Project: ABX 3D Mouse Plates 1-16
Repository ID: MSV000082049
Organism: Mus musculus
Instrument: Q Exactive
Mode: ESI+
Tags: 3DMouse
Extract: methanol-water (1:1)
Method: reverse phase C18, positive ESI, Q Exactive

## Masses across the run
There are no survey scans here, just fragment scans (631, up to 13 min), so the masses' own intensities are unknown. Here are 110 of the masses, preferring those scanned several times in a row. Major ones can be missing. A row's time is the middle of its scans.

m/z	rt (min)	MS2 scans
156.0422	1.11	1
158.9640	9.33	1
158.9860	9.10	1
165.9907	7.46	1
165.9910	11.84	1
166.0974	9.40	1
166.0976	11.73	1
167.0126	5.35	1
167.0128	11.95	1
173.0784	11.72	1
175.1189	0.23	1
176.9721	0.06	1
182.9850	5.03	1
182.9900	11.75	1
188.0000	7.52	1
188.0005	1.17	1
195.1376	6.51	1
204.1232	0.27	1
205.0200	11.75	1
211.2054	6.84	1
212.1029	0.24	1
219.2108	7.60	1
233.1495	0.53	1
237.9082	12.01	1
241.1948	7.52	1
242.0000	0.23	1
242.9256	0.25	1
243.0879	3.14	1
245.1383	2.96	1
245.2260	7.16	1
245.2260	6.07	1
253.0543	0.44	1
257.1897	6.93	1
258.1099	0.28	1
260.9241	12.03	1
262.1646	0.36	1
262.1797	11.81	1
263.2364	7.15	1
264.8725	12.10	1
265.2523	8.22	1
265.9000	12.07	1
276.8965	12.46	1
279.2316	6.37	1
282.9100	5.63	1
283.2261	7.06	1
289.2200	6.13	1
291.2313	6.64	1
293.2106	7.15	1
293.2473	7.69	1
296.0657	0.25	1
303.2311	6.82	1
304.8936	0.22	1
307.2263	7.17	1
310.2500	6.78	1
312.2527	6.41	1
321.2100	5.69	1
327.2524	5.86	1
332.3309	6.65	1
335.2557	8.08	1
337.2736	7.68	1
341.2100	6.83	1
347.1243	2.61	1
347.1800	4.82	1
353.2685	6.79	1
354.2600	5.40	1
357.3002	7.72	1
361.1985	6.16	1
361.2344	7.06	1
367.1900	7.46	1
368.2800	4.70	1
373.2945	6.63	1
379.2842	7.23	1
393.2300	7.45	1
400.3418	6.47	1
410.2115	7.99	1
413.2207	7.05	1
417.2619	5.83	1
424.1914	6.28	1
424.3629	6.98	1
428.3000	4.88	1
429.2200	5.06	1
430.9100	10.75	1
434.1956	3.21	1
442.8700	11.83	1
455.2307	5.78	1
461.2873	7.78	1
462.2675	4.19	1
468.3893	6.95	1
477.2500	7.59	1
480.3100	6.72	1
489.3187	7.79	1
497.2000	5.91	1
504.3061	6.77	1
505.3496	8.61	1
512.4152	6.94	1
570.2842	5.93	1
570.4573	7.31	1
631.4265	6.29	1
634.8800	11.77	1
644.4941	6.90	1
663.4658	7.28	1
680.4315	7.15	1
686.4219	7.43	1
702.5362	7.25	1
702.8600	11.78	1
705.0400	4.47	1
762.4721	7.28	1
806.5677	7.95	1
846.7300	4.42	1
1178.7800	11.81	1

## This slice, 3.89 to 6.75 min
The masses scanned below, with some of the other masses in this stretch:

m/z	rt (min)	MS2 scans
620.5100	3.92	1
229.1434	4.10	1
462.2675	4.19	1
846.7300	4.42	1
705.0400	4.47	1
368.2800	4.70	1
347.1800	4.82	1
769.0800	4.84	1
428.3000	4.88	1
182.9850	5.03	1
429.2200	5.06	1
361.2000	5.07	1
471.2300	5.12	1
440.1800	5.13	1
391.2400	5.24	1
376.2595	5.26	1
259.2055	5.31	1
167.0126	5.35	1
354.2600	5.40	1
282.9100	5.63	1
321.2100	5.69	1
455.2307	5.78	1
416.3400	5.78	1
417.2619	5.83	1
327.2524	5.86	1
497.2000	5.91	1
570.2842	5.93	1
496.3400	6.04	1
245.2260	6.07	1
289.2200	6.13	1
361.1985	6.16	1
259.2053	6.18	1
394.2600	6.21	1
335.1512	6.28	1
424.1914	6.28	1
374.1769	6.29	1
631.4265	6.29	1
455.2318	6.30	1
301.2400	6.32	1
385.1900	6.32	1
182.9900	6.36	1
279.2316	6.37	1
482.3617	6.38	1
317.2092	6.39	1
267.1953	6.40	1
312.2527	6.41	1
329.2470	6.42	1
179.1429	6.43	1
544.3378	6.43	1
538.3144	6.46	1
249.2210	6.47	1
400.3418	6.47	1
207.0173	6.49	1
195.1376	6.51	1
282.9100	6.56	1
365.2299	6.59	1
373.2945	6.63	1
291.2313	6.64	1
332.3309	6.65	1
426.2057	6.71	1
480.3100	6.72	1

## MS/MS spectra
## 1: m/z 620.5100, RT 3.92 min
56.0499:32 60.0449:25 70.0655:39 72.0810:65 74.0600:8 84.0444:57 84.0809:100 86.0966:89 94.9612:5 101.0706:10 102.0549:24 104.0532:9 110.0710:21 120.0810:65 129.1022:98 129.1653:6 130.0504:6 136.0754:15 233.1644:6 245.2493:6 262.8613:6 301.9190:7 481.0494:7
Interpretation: Small ions: 130.0504 C5H8NO3+, 129.1022 C6H13N2O+, 120.0810 C8H10N+, 110.0710 C5H8N3+, 102.0549 C4H8NO2+, 101.0706 C4H9N2O+, 86.0966 C5H12N+, 84.0809 C5H10N+, 84.0444 C4H6NO+, 74.0600 C3H8NO+, 72.0810 C4H10N+, 70.0655 C4H8N+, 60.0449 C2H6NO+, 56.0499 C3H6N+. Often a marker: 120.0810 (phenylalanine immonium), 110.0710 (histidine immonium), 86.0966 (leucine or isoleucine immonium); isomers are possible. Formula candidates: C35H66N5O4+ 0.17. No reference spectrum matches.

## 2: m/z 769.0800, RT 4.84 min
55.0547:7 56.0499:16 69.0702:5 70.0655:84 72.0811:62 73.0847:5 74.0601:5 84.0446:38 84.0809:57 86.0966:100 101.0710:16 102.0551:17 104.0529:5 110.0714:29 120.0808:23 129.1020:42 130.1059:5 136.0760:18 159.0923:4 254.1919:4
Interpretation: Small ions: 136.0760 C8H10NO+, 120.0808 C8H10N+, 110.0714 C5H8N3+, 102.0551 C4H8NO2+, 101.0710 C4H9N2O+, 86.0966 C5H12N+, 84.0809 C5H10N+, 84.0446 C4H6NO+, 72.0811 C4H10N+, 70.0655 C4H8N+, 56.0499 C3H6N+, 55.0547 C4H7+. Often a marker: 136.0760 (tyrosine immonium), 120.0808 (phenylalanine immonium), 110.0714 (histidine immonium); isomers are possible. No formula scored well. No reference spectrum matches.

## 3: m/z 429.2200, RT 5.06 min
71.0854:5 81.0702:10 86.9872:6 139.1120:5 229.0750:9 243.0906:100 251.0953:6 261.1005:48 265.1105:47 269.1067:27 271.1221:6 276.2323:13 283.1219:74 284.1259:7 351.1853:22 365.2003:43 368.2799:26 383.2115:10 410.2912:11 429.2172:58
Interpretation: Small ions: 139.1120 C9H15O+, 81.0702 C6H9+, 71.0854 C5H11+. No formula scored well. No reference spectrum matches.

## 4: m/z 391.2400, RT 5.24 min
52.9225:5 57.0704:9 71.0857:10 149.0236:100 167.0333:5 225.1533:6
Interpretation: Small ions: 71.0857 C5H11+, 57.0704 C4H9+. No formula scored well. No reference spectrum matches.

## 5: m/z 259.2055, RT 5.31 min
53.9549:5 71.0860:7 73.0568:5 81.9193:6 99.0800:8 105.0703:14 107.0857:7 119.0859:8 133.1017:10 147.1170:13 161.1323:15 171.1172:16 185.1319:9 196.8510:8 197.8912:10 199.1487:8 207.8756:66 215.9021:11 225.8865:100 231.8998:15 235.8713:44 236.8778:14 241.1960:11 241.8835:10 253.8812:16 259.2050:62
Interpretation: Composition C18H27O+; not identified further. A better scan would help confirm this. Some main peaks are unassigned, so the spectrum may be mixed.

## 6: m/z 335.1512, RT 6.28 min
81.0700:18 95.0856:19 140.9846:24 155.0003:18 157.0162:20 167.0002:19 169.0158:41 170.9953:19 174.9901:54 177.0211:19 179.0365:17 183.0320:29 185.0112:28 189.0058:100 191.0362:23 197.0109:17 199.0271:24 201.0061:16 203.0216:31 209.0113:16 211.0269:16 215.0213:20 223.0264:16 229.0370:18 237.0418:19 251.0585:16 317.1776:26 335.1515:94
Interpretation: Reads as nickel adduct ion (NiC16H27N3O+). A better scan would help confirm this. Estimated probability 0.54.

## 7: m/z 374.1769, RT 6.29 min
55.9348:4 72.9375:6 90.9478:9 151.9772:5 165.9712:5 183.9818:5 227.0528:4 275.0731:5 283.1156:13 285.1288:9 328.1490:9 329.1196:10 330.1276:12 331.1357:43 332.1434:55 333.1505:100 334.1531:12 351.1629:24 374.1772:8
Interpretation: Reads as metal adduct ion. Estimated probability 0.58.

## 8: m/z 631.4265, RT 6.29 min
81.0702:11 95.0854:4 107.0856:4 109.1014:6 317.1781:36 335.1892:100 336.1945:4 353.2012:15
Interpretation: Small ions: 109.1014 C8H13+, 81.0702 C6H9+. No formula scored well. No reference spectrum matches.

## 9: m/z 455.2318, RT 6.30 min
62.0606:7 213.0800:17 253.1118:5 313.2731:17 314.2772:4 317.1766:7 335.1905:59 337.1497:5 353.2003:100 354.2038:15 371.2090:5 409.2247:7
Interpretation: Small ions: 62.0606 C2H8NO+. Formula candidates: C21H35N4O5S+ 0.35. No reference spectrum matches.

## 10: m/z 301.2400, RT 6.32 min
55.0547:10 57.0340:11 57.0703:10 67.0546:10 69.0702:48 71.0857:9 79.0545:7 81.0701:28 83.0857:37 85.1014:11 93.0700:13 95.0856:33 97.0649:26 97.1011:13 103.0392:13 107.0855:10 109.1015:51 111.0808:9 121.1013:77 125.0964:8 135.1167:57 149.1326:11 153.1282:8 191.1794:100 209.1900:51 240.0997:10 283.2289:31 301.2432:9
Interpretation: Mass differences fit H2O to 283.2289. Small ions: 153.1282 C10H17O+, 109.1015 C8H13+, 97.1011 C7H13+, 97.0649 C6H9O+, 95.0856 C7H11+, 93.0700 C7H9+, 85.1014 C6H13+, 83.0857 C6H11+, 81.0701 C6H9+, 79.0545 C6H7+, 71.0857 C5H11+, 69.0702 C5H9+, 67.0546 C5H7+, 57.0703 C4H9+, 57.0340 C3H5O+, 55.0547 C4H7+. No formula scored well. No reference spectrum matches.

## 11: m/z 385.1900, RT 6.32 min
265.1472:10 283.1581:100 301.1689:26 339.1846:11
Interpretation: Mass differences fit CH2O2 to 339.1846. Formula candidates: C25H25N2O2+ 0.71; C17H29N4O4S+ 0.17. The first would be C25H24N2O2 as [M+H]+. Assuming C25H25N2O2+: fragments: 339.1846 C24H23N2+, 301.1689 C21H21N2+. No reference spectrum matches.

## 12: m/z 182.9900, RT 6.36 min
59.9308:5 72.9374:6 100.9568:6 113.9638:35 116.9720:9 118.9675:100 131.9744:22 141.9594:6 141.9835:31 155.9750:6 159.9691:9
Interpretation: Reads as inorganic or metal-containing ion. Estimated probability 0.80.

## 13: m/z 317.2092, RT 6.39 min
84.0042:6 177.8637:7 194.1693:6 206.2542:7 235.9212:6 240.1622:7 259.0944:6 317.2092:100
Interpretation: Ion formula probably C18H30NaO3+. A better scan would help confirm this.

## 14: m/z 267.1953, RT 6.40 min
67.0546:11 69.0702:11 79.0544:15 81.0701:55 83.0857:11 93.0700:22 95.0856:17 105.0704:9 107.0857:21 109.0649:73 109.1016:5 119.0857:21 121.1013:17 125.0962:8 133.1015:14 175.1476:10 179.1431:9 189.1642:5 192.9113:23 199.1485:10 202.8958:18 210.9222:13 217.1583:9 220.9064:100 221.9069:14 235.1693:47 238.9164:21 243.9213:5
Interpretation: C16H27O3+; most likely C16H26O3 as [M+H]+. No structure assigned. Estimated probability 0.73.
Fragment ions: 67.0546 C5H7+ | 69.0702 C5H9+ | 79.0544 C6H7+ | 81.0701 C6H9+ | 83.0857 C6H11+ | 93.0700 C7H9+ | 95.0856 C7H11+ | 105.0704 C8H9+ | 107.0857 C8H11+ | 109.0649 C7H9O+ | 109.1016 C8H13+ | 119.0857 C9H11+ | 121.1013 C9H13+ | 125.0962 C8H13O+ | 133.1015 C10H13+ | 175.1476 C13H19+ loss of C3H8O3 | 179.1431 C12H19O+ loss of C4H8O2 | 189.1642 C14H21+ loss of C2H6O3 | 199.1485 C15H19+ | 217.1583 C15H21O+ | 235.1693 C15H23O2+ loss of CH4O

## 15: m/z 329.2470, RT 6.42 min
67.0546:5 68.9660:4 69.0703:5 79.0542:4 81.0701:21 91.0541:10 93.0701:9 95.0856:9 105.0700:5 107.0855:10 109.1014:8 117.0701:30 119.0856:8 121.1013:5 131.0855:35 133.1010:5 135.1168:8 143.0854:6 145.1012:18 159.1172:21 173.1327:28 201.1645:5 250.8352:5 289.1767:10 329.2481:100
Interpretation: Probably FA 22:5;O, C22H34O3, as [M+H-H2O]+. Estimated probability 0.81.
Fragment ions: 67.0546 C5H7+ | 69.0703 C5H9+ | 79.0542 C6H7+ | 81.0701 C6H9+ | 91.0541 C7H7+ | 93.0701 C7H9+ | 95.0856 C7H11+ | 105.0700 C8H9+ | 107.0855 C8H11+ | 109.1014 C8H13+ | 117.0701 C9H9+ | 119.0856 C9H11+ | 121.1013 C9H13+ | 131.0855 C10H11+ | 133.1010 C10H13+ | 135.1168 C10H15+ | 143.0854 C11H11+ | 145.1012 C11H13+ | 159.1172 C12H15+ | 173.1327 C13H17+ | 201.1645 C15H21+ | 329.2481 C22H33O2+ precursor

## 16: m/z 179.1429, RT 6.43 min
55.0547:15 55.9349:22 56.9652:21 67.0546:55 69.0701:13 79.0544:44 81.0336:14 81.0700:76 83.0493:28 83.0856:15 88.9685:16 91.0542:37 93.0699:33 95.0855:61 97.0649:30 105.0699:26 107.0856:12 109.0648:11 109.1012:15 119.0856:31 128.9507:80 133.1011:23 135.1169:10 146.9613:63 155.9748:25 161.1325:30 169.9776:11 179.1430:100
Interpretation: Composition C12H19O+; not identified further. Estimated probability 0.99.
Fragment ions: 55.0547 C4H7+ | 67.0546 C5H7+ | 69.0701 C5H9+ | 79.0544 C6H7+ | 81.0336 C5H5O+ loss of C7H14 | 81.0700 C6H9+ loss of C6H10O | 83.0493 C5H7O+ loss of C7H12 | 83.0856 C6H11+ loss of C6H8O | 91.0542 C7H7+ loss of C5H12O | 93.0699 C7H9+ loss of C5H10O | 95.0855 C7H11+ loss of C5H8O | 97.0649 C6H9O+ loss of C6H10 | 105.0699 C8H9+ loss of C4H10O | 107.0856 C8H11+ loss of C4H8O | 109.0648 C7H9O+ loss of C5H10 | 109.1012 C8H13+ loss of C4H6O | 119.0856 C9H11+ loss of C3H8O | 133.1011 C10H13+ loss of C2H6O | 135.1169 C10H15+ loss of C2H4O | 161.1325 C12H17+ loss of H2O | 179.1430 C12H19O+ precursor

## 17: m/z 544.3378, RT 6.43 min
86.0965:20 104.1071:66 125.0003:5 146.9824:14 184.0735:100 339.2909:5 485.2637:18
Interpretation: A weak lead: LPC 20:4, C28H50NO7P, [M+H]+. Estimated probability 0.60.
Fragment ions: 86.0965 C5H12N+ | 104.1071 C5H14NO+ | 125.0003 C2H6O4P+ | 184.0735 C5H15NO4P+ | 339.2909 C21H39O3+

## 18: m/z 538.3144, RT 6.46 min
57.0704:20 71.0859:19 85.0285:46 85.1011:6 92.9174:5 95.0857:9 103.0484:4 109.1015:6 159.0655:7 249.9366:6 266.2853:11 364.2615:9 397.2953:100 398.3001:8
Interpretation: Probably PE 20:1;O, C25H48NO9P, as [M+H]+. Estimated probability 0.79.
Fragment ions: 57.0704 C4H9+ | 71.0859 C5H11+ | 85.0285 C4H5O2+ | 85.1011 C6H13+ | 95.0857 C7H11+ | 109.1015 C8H13+ | 159.0655 C7H11O4+ | 266.2853 C18H36N+ | 364.2615 C18H39NO4P+ | 397.2953 C23H41O5+

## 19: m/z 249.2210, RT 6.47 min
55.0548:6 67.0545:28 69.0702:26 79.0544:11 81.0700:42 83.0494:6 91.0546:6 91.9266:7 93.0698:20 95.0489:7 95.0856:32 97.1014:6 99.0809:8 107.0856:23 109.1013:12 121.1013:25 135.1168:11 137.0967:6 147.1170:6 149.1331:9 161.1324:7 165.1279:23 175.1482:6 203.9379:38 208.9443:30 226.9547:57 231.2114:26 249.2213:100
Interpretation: Composition C17H29O+; not identified further. Estimated probability 1.00.
Fragment ions: 55.0548 C4H7+ | 67.0545 C5H7+ | 69.0702 C5H9+ | 79.0544 C6H7+ | 81.0700 C6H9+ | 83.0494 C5H7O+ | 91.0546 C7H7+ | 93.0698 C7H9+ | 95.0489 C6H7O+ | 95.0856 C7H11+ | 97.1014 C7H13+ | 99.0809 C6H11O+ | 107.0856 C8H11+ | 109.1013 C8H13+ | 121.1013 C9H13+ | 135.1168 C10H15+ | 137.0967 C9H13O+ | 147.1170 C11H15+ | 149.1331 C11H17+ | 161.1324 C12H17+ loss of C5H12O | 165.1279 C11H17O+ loss of C6H12 | 175.1482 C13H19+ loss of C4H10O | 231.2114 C17H27+ loss of H2O | 249.2213 C17H29O+ precursor

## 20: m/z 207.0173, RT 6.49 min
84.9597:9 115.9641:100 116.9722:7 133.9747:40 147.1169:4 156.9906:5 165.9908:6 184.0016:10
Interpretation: Reads as inorganic or metal-containing ion. A better scan would help confirm this. Estimated probability 0.78.

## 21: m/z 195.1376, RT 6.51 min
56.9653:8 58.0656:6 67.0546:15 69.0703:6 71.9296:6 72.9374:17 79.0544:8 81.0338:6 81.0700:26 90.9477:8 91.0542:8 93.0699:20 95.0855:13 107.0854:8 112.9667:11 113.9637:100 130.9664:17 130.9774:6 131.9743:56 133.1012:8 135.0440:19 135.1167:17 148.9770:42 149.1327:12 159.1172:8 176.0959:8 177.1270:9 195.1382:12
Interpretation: C12H19O2+; most likely C12H18O2 as [M+H]+. No structure assigned. Some main peaks are unassigned, so the spectrum may be mixed.

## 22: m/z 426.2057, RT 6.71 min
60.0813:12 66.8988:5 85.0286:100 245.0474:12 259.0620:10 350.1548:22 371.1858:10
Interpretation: Formula candidates: C28H28NO3+ 0.74. The first would be C28H27NO3 as [M+H]+. Assuming C28H28NO3+: fragments: 350.1548 C25H20NO+, 85.0286 C4H5O2+, 60.0813 C3H10N+. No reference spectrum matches.

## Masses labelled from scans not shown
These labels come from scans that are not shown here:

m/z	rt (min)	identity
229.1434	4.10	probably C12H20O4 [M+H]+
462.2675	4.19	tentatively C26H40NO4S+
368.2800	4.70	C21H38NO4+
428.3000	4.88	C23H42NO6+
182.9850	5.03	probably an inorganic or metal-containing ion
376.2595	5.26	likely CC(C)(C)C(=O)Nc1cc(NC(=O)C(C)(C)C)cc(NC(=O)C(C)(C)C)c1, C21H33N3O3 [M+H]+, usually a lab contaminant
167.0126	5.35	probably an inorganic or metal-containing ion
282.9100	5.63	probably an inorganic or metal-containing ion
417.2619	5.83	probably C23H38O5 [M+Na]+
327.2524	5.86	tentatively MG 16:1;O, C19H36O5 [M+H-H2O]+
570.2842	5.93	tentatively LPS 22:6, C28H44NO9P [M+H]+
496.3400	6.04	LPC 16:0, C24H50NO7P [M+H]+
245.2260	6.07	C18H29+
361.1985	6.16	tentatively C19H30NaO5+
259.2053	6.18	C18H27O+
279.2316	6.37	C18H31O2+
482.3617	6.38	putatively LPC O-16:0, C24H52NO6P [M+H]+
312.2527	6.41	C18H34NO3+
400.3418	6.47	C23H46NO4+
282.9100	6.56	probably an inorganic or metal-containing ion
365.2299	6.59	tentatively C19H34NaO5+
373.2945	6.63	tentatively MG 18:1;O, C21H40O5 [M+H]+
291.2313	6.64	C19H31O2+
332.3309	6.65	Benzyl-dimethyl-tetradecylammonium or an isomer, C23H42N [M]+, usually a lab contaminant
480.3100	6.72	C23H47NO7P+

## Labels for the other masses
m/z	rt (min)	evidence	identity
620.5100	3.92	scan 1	unknown
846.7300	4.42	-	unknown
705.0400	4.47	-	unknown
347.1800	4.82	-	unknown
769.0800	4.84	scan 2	unknown
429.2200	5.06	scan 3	unknown
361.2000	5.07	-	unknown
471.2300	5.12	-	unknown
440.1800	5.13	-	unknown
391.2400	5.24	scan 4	unknown
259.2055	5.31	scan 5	probably C18H27O+ (the spectrum may be mixed)
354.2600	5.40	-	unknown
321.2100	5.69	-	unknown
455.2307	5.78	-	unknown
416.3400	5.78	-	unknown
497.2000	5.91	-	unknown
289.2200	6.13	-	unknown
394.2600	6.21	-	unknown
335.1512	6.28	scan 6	probably a nickel adduct ion
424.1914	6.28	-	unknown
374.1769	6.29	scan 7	probably a metal adduct ion
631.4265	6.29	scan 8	unknown
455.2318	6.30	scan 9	unknown
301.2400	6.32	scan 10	unknown
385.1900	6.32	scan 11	unknown
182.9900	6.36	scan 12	probably an inorganic or metal-containing ion
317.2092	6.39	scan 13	tentatively C18H30NaO3+
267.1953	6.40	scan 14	probably C16H26O3 [M+H]+
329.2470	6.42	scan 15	likely FA 22:5;O, C22H34O3 [M+H-H2O]+
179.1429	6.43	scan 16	C12H19O+
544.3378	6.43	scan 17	tentatively LPC 20:4, C28H50NO7P [M+H]+
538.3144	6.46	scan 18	likely PE 20:1;O, C25H48NO9P [M+H]+
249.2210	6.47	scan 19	C17H29O+
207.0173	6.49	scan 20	probably an inorganic or metal-containing ion
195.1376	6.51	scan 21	probably C12H18O2 [M+H]+ (the spectrum may be mixed)
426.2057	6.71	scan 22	unknown